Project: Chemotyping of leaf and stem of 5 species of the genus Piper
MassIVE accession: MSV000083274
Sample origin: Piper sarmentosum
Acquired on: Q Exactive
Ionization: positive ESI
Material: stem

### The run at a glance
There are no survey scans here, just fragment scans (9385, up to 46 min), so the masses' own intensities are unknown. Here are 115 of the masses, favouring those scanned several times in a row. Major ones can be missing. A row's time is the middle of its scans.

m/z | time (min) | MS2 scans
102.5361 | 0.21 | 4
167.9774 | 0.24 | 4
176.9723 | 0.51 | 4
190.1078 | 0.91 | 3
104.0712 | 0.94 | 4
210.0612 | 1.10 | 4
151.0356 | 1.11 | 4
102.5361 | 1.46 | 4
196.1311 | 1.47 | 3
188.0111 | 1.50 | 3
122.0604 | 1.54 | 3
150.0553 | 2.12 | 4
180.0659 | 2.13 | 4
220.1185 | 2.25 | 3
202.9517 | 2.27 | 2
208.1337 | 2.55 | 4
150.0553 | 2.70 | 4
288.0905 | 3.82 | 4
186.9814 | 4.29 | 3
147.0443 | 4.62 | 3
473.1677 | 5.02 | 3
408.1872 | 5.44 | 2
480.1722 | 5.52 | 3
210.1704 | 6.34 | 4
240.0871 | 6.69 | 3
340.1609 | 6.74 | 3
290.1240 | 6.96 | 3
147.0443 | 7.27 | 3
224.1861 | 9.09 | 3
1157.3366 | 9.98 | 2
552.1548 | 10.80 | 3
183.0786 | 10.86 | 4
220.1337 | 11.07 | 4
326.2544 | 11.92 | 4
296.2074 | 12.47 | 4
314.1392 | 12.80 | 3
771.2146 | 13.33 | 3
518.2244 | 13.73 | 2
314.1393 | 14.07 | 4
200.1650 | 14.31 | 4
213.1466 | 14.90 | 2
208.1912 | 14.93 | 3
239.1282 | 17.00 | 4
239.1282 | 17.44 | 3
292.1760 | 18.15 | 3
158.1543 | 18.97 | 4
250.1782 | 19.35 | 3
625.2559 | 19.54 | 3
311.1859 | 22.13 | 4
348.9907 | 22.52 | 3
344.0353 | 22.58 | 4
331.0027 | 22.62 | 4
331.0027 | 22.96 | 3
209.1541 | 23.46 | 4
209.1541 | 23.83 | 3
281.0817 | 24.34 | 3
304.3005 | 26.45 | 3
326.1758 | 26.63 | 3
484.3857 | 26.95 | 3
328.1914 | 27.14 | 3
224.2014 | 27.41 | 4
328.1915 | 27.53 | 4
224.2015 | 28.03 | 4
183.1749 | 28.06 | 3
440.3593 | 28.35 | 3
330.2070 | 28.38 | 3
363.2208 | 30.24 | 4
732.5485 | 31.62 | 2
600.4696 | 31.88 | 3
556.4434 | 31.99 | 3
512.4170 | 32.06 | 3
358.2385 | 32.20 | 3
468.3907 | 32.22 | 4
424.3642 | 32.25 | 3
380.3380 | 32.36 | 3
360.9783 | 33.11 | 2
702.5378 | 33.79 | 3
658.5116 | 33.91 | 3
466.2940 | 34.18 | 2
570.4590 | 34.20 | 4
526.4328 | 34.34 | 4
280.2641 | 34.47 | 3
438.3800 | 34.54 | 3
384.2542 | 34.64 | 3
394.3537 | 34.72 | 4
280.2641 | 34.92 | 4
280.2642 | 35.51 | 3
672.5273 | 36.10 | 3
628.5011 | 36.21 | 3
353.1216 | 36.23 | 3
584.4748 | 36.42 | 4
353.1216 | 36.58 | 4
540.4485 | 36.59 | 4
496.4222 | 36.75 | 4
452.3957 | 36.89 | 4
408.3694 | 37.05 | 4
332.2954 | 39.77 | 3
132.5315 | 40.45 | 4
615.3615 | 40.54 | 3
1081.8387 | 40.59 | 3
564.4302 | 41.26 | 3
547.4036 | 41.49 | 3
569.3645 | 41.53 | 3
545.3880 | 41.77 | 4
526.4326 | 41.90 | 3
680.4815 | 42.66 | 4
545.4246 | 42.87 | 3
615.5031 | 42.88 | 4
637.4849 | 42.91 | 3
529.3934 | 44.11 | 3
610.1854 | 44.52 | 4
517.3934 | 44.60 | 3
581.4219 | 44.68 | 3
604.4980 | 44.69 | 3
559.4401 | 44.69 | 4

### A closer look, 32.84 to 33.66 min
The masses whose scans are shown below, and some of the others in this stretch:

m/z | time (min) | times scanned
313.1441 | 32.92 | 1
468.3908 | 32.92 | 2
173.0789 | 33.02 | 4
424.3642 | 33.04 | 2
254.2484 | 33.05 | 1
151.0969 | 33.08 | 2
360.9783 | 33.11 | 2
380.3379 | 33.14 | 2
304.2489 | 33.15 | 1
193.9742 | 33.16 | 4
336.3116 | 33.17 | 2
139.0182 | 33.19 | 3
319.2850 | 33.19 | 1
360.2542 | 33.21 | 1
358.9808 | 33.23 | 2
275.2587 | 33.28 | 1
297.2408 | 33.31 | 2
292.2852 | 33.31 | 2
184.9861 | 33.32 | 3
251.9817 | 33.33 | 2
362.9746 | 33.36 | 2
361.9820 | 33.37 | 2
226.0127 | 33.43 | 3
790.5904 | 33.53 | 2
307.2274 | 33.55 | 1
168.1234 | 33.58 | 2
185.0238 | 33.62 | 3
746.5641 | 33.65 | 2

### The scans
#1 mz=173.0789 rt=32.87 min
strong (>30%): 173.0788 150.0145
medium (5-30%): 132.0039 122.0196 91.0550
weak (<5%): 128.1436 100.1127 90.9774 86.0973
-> Composition C6H14NaO4+; not identified further. Another ion of the same compound would help confirm this.

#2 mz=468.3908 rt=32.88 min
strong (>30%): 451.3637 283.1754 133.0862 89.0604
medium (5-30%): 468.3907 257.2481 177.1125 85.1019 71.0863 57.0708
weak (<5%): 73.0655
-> Losses from the precursor: NH3 to 451.3637. Peaks explained: 451.3637 C24H51O7+, 283.1754 C12H27O7+, 257.2481 C16H33O2+, 85.1019 C6H13+, 71.0863 C5H11+, 57.0708 C4H9+. Tentatively Hexaethylene glycol monododecyl ether, CCCCCCCCCCCCOCCOCCOCCOCCOCCOCCO or a related isomer (C24H50O7, [M+NH4]+). Likely class: Organooxygen compounds.

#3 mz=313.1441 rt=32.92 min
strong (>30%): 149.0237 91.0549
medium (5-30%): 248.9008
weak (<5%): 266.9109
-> [M+H]+ of C19H20O4: Benzyl butyl phthalate, CCCCOC(=O)c1ccccc1C(=O)OCc1ccccc1, or an isomer much like it. Likely class: Benzene and substituted derivatives.
Possible structures for C19H20O4 [M+H]+ (probability):
- Benzyl butyl phthalate, CCCCOC(=O)c1ccccc1C(=O)OCc1ccccc1: 45%
- not listed: 55%

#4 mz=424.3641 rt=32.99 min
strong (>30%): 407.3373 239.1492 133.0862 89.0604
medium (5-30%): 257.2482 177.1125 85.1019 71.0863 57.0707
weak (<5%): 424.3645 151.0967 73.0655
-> Losses from the precursor: NH3 to 407.3373. Peaks explained: 407.3373 C22H47O6+, 239.1492 C10H23O6+. Likely Laureth-5, CCCCCCCCCCCCOCCOCCOCCOCCOCCO or a close isomer (C22H46O6, [M+NH4]+). Likely class: Organooxygen compounds.

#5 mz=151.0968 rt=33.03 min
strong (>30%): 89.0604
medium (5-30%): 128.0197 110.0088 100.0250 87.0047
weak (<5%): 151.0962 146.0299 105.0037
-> Likely Triethylene glycol, OCCOCCOCCO (C6H14O4, [M+H]+). Likely class: Organooxygen compounds.
Possible structures for C6H14O4 [M+H]+ (probability):
- Triethylene glycol, OCCOCCOCCO: 79%
- not listed: 21%

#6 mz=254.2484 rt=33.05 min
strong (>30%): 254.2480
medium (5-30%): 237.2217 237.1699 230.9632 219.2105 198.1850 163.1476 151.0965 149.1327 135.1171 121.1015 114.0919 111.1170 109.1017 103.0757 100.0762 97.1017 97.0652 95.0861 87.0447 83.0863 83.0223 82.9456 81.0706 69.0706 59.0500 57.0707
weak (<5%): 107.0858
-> Losses from the precursor: NH3 to 237.2217, H2O + NH3 to 219.2105, C4H8 to 198.1850. Fragments: 97.1017 C7H13+, 83.0863 C6H11+. Composition C16H32NO+; not identified further.

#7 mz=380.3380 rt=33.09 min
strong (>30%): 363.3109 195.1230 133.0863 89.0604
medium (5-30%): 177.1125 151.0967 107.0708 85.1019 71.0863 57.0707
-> Losses from the precursor: NH3 to 363.3109. Fragments: 363.3109 C20H43O5+, 195.1230 C8H19O5+. Likely 3,6,9,12-Tetraoxatetracosan-1-ol, CCCCCCCCCCCCOCCOCCOCCOCCO or a close isomer (C20H42O5, [M+NH4]+). Likely class: Organooxygen compounds.

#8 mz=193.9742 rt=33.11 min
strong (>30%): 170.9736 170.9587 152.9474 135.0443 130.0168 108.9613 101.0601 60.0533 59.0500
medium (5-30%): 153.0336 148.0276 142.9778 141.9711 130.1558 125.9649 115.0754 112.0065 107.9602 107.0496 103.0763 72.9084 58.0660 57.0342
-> No confident match or formula.

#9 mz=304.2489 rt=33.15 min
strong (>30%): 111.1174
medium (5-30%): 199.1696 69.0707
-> Fragments: 199.1696 C12H23O2+, 111.1174 C8H15+, 69.0707 C5H9+. Likely 2,2,4-Trimethyl-1,3-pentadienol diisobutyrate, CC(C)C(=O)OCC(C)(C)C(OC(=O)C(C)C)C(C)C (C16H30O4, [M+NH4]+). Likely class: Carboxylic acids and derivatives.
Possible structures for C16H30O4 [M+NH4]+ (probability):
- 2,2,4-Trimethyl-1,3-pentadienol diisobutyrate, CC(C)C(=O)OCC(C)(C)C(OC(=O)C(C)C)C(C)C: 87%
- (3-butanoyloxy-2,2,4-trimethylpentyl) butanoate, CCCC(=O)OCC(C)(C)C(OC(=O)CCC)C(C)C: 4%
- not listed: 9%

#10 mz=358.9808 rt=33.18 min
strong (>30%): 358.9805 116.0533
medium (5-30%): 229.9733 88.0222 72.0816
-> Probably not a sample metabolite as such: aluminium adduct ion, AlC15H8O7S+.

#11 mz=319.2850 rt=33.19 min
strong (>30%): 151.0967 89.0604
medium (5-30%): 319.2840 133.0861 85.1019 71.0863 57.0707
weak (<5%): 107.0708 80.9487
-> Fragments: 151.0967 C6H15O4+, 57.0707 C4H9+. Level 2: Triethylene Glycol Monododecyl Ether | C18H38O4 | [M+H]+ | CCCCCCCCCCCCOCCOCCOCCO Chain isomers are possible.

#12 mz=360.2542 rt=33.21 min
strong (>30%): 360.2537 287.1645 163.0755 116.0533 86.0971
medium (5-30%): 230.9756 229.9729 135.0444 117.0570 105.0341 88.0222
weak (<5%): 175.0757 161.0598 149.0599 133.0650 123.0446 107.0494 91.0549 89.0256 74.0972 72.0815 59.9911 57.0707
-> Assigned ions: 287.1645 C18H23O3+, 163.0755 C10H11O2+, 86.0971 C5H12N+. Ion C22H34NO3+, likely [M+H]+ of C22H33NO3; structure open.

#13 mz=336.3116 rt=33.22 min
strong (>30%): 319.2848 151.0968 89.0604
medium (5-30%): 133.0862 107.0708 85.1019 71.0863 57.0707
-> Elutes with scan 11, and the two masses fit one molecule, C18H38O4, as [M+H]+ there and [M+NH4]+ here. Losses from the precursor: NH3 to 319.2848. Peaks explained: 319.2848 C18H39O4+, 151.0968 C6H15O4+, 71.0863 C5H11+. Likely Triethylene Glycol Monododecyl Ether, CCCCCCCCCCCCOCCOCCOCCO or a close isomer (C18H38O4, [M+NH4]+). Likely class: Organooxygen compounds.

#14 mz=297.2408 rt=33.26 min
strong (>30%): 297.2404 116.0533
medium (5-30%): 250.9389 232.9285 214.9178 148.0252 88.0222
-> Composition C16H34NaO3+; not identified further. Another ion of the same compound would help confirm this. Much of the strong signal is not assigned to this ion.

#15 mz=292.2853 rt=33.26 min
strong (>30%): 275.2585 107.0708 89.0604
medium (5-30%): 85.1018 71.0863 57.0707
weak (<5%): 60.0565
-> Losses from the precursor: NH3 to 275.2585. Peaks explained: 275.2585 C16H35O3+, 107.0708 C4H11O3+, 71.0863 C5H11+, 57.0707 C4H9+. Tentatively 2-(2-dodecoxyethoxy)ethanol, CCCCCCCCCCCCOCCOCCO or a related isomer (C16H34O3, [M+NH4]+). Likely class: Organooxygen compounds.

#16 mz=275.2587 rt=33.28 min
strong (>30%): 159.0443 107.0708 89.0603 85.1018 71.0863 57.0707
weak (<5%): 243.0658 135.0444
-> Elutes with scan 15, and the two masses fit one molecule, C16H34O3, as [M+NH4]+ there and [M+H]+ here. So this ion is probably C16H35O3+.
Possible structures for C16H34O3 [M+H]+ (probability):
- 2-(2-dodecoxyethoxy)ethanol, CCCCCCCCCCCCOCCOCCO: 49%
- not listed: 51%

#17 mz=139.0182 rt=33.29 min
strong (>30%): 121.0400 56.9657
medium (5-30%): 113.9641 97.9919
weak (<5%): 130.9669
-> Probably not a sample metabolite as such: calcium adduct ion, CaC4H7N2O+.

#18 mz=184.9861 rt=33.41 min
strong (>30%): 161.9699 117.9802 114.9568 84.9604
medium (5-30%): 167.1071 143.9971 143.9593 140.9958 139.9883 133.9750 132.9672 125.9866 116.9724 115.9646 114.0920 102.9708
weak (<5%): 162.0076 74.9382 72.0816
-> Likely inorganic or metal-containing ion.

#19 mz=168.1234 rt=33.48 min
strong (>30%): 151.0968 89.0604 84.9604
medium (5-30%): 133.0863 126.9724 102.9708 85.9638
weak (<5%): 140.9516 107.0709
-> Losses from the precursor: NH3 to 151.0968, H2O + NH3 to 133.0863. Peaks explained: 151.0968 C6H15O4+, 133.0863 C6H13O3+, 107.0709 C4H11O3+, 89.0604 C4H9O2+. Tentatively Triethylene glycol, OCCOCCOCCO or a related isomer (C6H14O4, [M+NH4]+). Likely class: Organooxygen compounds.
Possible structures for C6H14O4 [M+NH4]+ (probability):
- Triethylene glycol, OCCOCCOCCO: 49%
- not listed: 51%

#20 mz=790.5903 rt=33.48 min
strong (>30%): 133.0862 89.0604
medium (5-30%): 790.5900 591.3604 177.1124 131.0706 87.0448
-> Peaks explained: 591.3604 C26H55O14+, 177.1124 C8H17O4+, 133.0862 C6H13O3+, 131.0706 C6H11O3+, 89.0604 C4H9O2+, 87.0448 C4H7O2+. Ion C39H84NO14+, likely [M+NH4]+ of C39H80O14; structure open. Likely class: Organooxygen compounds.

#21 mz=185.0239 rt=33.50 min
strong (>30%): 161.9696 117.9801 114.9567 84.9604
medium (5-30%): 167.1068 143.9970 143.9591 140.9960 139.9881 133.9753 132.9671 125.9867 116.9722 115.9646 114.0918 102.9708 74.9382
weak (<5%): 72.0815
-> Likely inorganic or metal-containing ion.

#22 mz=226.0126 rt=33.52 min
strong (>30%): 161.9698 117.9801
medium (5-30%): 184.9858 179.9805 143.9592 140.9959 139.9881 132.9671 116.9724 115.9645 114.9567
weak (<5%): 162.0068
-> Likely inorganic or metal-containing ion.

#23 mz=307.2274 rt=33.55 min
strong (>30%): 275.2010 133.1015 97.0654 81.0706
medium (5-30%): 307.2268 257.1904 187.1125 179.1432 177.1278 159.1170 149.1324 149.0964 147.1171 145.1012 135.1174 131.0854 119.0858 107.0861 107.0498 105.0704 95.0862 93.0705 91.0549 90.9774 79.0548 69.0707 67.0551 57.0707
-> Assigned ions: 275.2010 C18H27O2+, 133.1015 C10H13+, 105.0704 C8H9+, 97.0654 C6H9O+, 81.0706 C6H9+, 69.0707 C5H9+. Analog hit: FA 18:2;O3 | [M+H-2H2O]+ | delta +14.0157 | +CH2. That gives C19H31O3+. The scaffold is a hypothesis.

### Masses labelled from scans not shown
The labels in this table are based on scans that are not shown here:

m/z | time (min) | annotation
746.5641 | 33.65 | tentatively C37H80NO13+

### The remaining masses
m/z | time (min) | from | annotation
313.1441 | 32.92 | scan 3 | Benzyl butyl phthalate or an isomer, C19H20O4 [M+H]+, usually a lab contaminant
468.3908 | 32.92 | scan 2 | tentatively Hexaethylene glycol monododecyl ether or an isomer, C24H50O7 [M+NH4]+, usually a lab contaminant
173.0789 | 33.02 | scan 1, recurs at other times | probably C6H14NaO4+ (perhaps background, or a peak's tail)
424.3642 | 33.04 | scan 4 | likely Laureth-5 or an isomer, C22H46O6 [M+NH4]+, usually a lab contaminant
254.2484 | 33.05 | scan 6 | C16H32NO+
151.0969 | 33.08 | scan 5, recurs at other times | likely Triethylene glycol, C6H14O4 [M+H]+, usually a lab contaminant (perhaps background, or a peak's tail)
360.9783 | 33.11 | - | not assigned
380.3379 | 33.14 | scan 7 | likely 3,6,9,12-Tetraoxatetracosan-1-ol or an isomer, C20H42O5 [M+NH4]+, usually a lab contaminant
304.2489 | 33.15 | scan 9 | likely 2,2,4-Trimethyl-1,3-pentadienol diisobutyrate, C16H30O4 [M+NH4]+, usually a lab contaminant
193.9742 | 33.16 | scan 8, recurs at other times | not assigned (perhaps background, or a peak's tail)
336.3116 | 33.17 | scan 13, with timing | probably [M+NH4]+ of the molecule that gives 319.2850 (putatively Triethylene Glycol Monododecyl Ether or an isomer), usually a lab contaminant
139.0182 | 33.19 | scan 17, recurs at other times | probably a calcium adduct ion (perhaps background, or a peak's tail)
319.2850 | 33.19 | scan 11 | putatively Triethylene Glycol Monododecyl Ether or an isomer, C18H38O4 [M+H]+, usually a lab contaminant
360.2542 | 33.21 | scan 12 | probably C22H33NO3 [M+H]+
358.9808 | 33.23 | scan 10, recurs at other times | probably an aluminium adduct ion (perhaps background, or a peak's tail)
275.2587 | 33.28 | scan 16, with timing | probably [M+H]+ of the molecule that gives 292.2852 (tentatively 2-(2-dodecoxyethoxy)ethanol or an isomer), usually a lab contaminant
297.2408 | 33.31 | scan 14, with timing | probably [M+Na]+ of the molecule that gives 292.2852 (tentatively 2-(2-dodecoxyethoxy)ethanol or an isomer), usually a lab contaminant
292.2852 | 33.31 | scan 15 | tentatively 2-(2-dodecoxyethoxy)ethanol or an isomer, C16H34O3 [M+NH4]+, usually a lab contaminant
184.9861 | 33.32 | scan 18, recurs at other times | probably an inorganic or metal-containing ion (perhaps background, or a peak's tail)
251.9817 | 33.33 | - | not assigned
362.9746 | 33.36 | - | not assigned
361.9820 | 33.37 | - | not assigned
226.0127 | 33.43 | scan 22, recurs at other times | probably an inorganic or metal-containing ion (perhaps background, or a peak's tail)
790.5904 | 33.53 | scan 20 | probably C39H80O14 [M+NH4]+
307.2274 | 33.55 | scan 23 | C19H31O3+
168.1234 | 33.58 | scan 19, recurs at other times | tentatively Triethylene glycol or an isomer, C6H14O4 [M+NH4]+, usually a lab contaminant (perhaps background, or a peak's tail)
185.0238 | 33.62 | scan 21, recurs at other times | probably an inorganic or metal-containing ion (perhaps background, or a peak's tail)

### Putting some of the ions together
- At 33.19 min, 2 masses probably come from one molecule, putatively Triethylene Glycol Monododecyl Ether or an isomer (C18H38O4), usually a lab contaminant: 319.2850 [M+H]+ and 336.3116 [M+NH4]+.
- At 33.31 min, 3 masses probably come from one molecule, tentatively 2-(2-dodecoxyethoxy)ethanol or an isomer (C16H34O3), usually a lab contaminant: 292.2852 [M+NH4]+, 275.2587 [M+H]+ and 297.2408 [M+Na]+.